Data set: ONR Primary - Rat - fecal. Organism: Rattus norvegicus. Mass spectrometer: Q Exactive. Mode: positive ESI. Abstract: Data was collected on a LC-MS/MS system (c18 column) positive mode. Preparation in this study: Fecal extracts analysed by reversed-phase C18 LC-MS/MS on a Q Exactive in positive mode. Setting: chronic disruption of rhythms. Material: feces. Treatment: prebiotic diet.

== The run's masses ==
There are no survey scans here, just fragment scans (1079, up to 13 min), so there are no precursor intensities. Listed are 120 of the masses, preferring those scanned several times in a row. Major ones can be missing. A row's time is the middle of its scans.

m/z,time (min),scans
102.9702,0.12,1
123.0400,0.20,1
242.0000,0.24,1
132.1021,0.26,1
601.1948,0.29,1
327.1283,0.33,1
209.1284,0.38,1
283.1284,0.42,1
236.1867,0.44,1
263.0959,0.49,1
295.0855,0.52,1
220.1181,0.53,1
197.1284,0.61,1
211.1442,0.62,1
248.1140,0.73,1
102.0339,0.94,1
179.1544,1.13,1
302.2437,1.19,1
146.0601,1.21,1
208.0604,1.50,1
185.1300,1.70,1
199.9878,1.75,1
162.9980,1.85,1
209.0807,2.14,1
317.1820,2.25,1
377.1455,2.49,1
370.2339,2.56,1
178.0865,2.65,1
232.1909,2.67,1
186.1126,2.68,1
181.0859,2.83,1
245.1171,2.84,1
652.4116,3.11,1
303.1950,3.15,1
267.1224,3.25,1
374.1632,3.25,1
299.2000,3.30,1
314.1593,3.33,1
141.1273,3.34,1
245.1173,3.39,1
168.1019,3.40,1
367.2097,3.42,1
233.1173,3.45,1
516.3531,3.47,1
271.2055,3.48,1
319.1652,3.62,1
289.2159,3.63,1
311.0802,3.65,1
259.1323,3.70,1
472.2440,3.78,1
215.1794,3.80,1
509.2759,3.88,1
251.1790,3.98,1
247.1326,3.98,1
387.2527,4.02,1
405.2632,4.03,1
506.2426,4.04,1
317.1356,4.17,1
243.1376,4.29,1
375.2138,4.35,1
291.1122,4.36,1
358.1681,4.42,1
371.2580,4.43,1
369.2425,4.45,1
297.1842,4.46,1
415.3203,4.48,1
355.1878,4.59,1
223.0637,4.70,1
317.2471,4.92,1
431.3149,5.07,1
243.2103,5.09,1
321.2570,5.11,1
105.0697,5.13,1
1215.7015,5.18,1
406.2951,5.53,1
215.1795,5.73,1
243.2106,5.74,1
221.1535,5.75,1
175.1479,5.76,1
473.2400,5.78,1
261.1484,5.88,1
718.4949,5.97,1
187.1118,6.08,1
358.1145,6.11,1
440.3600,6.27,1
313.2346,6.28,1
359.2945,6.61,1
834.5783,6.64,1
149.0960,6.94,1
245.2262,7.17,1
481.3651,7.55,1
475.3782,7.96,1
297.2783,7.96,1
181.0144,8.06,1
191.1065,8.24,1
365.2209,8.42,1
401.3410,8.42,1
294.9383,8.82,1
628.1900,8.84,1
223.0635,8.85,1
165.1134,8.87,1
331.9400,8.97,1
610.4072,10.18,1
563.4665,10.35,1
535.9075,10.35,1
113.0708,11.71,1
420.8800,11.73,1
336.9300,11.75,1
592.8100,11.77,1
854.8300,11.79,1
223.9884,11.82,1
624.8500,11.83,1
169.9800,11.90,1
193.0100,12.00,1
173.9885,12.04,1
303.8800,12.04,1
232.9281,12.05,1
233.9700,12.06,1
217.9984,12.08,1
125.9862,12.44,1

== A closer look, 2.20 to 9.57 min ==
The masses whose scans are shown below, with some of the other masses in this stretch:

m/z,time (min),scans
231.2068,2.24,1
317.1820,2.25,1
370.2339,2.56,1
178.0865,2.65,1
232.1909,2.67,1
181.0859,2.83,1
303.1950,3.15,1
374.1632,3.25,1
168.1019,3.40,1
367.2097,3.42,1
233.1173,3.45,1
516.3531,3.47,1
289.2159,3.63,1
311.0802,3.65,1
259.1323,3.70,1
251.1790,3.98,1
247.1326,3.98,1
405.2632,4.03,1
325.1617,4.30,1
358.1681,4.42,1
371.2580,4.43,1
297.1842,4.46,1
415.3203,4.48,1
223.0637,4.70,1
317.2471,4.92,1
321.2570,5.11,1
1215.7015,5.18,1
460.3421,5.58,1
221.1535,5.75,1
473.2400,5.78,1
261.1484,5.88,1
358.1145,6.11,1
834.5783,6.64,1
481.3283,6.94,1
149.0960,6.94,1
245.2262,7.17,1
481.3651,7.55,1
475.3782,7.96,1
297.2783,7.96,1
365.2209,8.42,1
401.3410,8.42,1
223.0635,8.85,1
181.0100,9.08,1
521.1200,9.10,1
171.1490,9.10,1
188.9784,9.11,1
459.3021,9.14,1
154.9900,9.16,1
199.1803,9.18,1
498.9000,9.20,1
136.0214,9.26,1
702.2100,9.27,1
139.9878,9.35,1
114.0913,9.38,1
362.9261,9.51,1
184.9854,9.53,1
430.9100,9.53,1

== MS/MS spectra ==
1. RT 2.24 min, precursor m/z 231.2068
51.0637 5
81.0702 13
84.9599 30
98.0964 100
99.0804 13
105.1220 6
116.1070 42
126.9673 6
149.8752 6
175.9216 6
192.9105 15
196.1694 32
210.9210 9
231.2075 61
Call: Best ion formula, uncertain: C12H27N2O2+. Estimated probability 0.89.
Peaks:
- 231.2075 C12H27N2O2+ (precursor)
- 196.1694 C12H22NO+ (loss of H2O + NH3)
- 116.1070 C6H14NO+
- 99.0804 C6H11O+
- 98.0964 C6H12N+
- 81.0702 C6H9+

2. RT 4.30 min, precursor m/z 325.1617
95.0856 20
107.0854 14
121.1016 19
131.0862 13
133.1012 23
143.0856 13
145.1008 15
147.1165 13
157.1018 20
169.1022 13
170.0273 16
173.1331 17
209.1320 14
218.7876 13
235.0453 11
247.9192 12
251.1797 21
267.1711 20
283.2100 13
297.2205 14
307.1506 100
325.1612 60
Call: Best ion formula, uncertain: C15H26NaO6+. Estimated probability 0.59.
Peaks:
- 325.1612 C15H26NaO6+ (precursor)
- 307.1506 C15H24NaO5+ (loss of H2O)
- 173.1331 C13H17+
- 169.1022 C13H13+
- 157.1018 C12H13+
- 147.1165 C11H15+
- 145.1008 C11H13+
- 143.0856 C11H11+
- 133.1012 C10H13+
- 131.0862 C10H11+
- 121.1016 C9H13+
- 107.0854 C8H11+
- 95.0856 C7H11+

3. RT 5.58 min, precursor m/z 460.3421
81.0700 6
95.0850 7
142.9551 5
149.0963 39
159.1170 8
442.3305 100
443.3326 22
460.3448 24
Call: The ion is C28H46NO4+. A better scan would help confirm this. Estimated probability 0.97.
Peaks:
- 460.3448 C28H46NO4+ (precursor)
- 442.3305 C28H44NO3+ (loss of H2O)
- 159.1170 C12H15+
- 149.0963 C10H13O+
- 95.0850 C7H11+
- 81.0700 C6H9+

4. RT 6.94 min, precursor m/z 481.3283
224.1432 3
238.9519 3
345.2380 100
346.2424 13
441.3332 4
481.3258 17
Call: Best ion formula, uncertain: C29H46NaO4+. This ion alone may not settle the call.

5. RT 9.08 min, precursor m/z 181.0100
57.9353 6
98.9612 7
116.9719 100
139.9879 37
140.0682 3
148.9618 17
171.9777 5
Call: Reads as inorganic or metal-containing ion. Estimated probability 0.80.

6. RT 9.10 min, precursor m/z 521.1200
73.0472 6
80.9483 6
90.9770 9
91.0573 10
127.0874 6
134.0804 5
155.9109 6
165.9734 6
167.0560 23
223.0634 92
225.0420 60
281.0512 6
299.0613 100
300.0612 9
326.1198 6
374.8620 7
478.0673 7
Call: Reads as siloxane background ion. Estimated probability 0.95.

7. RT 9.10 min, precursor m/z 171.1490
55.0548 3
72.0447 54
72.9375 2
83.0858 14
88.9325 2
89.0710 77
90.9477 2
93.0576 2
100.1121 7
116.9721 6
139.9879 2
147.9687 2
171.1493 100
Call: [M+H]+ of C9H18N2O; best candidate, uncertain: 3-Cyclohexyl-1,1-dimethylurea, CN(C)C(=O)NC1CCCCC1. Estimated probability 0.58.
Peaks:
- 171.1493 C9H19N2O+ (precursor)
- 100.1121 C6H14N+ (loss of C3H5NO)
- 89.0710 C3H9N2O+ (loss of C6H10)
- 83.0858 C6H11+ (loss of C3H8N2O)
- 72.0447 C3H6NO+ (loss of C6H13N)
Possible structures for C9H18N2O [M+H]+ (probability):
- 0.58 3-Cyclohexyl-1,1-dimethylurea, CN(C)C(=O)NC1CCCCC1
- 0.42 something else

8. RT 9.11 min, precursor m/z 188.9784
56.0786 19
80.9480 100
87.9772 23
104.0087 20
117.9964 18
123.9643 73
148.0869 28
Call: Reads as inorganic or metal-containing ion. A better scan would help confirm this. Estimated probability 0.78.

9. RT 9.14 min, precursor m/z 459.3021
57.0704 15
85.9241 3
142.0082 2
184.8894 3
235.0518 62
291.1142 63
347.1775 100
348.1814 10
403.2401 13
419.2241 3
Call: C28H44O3P+; most likely C28H43O3P as [M+H]+. No structure assigned. Estimated probability 0.90.
Peaks:
- 403.2401 C24H36O3P+ (loss of C4H8)
- 347.1775 C20H28O3P+
- 291.1142 C16H20O3P+
- 235.0518 C12H12O3P+
- 57.0704 C4H9+
Possible structures for C28H43O3P [M+H]+ (probability):
- 0.49 bis(2,4-ditert-butylphenyl) hydrogen phosphite, CC(C)(C)c1ccc(OP(O)Oc2ccc(C(C)(C)C)cc2C(C)(C)C)c(C(C)(C)C)c1
- 0.03 bis(3,5-ditert-butylphenyl) hydrogen phosphite, CC(C)(C)c1cc(OP(O)Oc2cc(C(C)(C)C)cc(C(C)(C)C)c2)cc(C(C)(C)C)c1
- 0.03 bis(3,4-ditert-butylphenyl) hydrogen phosphite, CC(C)(C)c1ccc(OP(O)Oc2ccc(C(C)(C)C)c(C(C)(C)C)c2)cc1C(C)(C)C
- 0.45 something else

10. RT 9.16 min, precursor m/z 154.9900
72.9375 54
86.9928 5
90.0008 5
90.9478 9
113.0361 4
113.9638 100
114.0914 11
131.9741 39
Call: Reads as inorganic or metal-containing ion. Estimated probability 0.80.

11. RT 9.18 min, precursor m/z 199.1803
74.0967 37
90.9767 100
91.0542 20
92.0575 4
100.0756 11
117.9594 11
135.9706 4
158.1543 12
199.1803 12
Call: Best ion formula, uncertain: C11H23N2O+. Some main peaks are unassigned, so the spectrum may be mixed.

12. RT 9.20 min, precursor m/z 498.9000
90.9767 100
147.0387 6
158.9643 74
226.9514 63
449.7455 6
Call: Reads as salt cluster ion. Estimated probability 0.96.

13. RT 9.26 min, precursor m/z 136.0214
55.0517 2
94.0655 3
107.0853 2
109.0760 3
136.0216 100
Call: Best ion formula, uncertain: C7H6NS+.

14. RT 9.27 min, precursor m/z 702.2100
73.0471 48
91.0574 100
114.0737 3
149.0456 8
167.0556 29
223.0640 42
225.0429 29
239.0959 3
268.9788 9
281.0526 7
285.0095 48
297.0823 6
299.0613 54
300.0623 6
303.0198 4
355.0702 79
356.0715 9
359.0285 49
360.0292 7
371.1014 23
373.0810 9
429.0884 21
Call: Reads as siloxane background ion. Estimated probability 0.95.

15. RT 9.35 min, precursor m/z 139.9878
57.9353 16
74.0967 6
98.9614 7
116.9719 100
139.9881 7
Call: Reads as inorganic or metal-containing ion. Estimated probability 0.80.

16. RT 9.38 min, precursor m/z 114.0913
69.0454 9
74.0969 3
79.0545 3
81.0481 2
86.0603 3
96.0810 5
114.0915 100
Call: The ion is C6H12NO+. Estimated probability 1.00.
Peaks:
- 114.0915 C6H12NO+ (precursor)
- 96.0810 C6H10N+ (loss of H2O)
- 86.0603 C4H8NO+ (loss of C2H4)
- 79.0545 C6H7+ (loss of H2O + NH3)

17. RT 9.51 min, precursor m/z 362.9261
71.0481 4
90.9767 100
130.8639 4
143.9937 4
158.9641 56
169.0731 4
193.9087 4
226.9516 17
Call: Reads as salt cluster ion. Estimated probability 0.94.

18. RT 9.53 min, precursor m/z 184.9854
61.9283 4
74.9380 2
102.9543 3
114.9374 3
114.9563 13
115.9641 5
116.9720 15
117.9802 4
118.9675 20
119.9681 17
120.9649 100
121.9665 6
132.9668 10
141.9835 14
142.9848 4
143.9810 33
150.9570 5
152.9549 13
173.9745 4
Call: Reads as inorganic or metal-containing ion. Estimated probability 0.80.

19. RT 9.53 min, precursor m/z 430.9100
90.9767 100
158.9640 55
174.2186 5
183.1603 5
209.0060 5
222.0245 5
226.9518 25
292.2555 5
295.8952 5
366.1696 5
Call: Reads as salt cluster ion. Estimated probability 0.80.

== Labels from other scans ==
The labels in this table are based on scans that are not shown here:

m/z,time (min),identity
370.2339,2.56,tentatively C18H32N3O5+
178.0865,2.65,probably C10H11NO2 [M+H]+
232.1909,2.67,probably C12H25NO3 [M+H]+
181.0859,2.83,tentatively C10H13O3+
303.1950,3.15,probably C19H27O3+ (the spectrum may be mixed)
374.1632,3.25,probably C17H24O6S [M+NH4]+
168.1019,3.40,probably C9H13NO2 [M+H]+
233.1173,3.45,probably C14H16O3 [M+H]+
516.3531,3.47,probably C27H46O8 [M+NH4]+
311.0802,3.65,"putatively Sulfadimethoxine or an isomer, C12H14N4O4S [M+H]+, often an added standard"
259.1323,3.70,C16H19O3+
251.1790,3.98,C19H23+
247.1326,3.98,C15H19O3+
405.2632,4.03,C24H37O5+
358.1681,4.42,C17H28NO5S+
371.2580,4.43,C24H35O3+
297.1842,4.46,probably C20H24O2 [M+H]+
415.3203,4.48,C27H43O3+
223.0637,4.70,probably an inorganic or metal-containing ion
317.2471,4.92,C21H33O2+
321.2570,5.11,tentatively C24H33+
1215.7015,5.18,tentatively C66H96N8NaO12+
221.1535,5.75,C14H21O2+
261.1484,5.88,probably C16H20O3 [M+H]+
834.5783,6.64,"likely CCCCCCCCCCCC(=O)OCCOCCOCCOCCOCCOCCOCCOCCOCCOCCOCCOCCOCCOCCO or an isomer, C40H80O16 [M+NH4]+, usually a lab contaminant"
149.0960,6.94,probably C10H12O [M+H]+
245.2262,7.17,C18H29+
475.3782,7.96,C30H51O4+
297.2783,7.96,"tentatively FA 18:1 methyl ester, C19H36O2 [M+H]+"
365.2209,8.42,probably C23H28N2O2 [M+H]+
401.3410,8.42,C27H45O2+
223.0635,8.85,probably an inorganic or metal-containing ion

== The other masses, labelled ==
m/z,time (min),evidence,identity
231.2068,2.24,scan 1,tentatively C12H27N2O2+
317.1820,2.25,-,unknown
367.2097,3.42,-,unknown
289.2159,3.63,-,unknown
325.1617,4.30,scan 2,tentatively C15H26NaO6+
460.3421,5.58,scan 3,probably C28H46NO4+
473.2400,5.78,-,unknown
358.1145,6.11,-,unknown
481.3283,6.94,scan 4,tentatively C29H46NaO4+
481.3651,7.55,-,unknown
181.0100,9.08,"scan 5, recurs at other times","probably an inorganic or metal-containing ion (perhaps background, or a peak's tail)"
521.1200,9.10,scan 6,probably a siloxane background ion
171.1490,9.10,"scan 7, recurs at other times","tentatively 3-Cyclohexyl-1,1-dimethylurea, C9H18N2O [M+H]+ (perhaps background, or a peak's tail)"
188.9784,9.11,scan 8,probably an inorganic or metal-containing ion
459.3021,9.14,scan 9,probably C28H43O3P [M+H]+
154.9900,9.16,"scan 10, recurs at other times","probably an inorganic or metal-containing ion (perhaps background, or a peak's tail)"
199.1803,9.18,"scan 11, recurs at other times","tentatively C11H23N2O+ (the spectrum may be mixed) (perhaps background, or a peak's tail)"
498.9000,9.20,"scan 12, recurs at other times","probably a salt cluster ion (perhaps background, or a peak's tail)"
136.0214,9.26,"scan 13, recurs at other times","tentatively C7H6NS+ (perhaps background, or a peak's tail)"
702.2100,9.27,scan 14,probably a siloxane background ion
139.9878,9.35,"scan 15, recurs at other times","probably an inorganic or metal-containing ion (perhaps background, or a peak's tail)"
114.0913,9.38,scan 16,C6H12NO+
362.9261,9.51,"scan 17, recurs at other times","probably a salt cluster ion (perhaps background, or a peak's tail)"
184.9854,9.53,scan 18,probably an inorganic or metal-containing ion
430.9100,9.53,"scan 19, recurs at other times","probably a salt cluster ion (perhaps background, or a peak's tail)"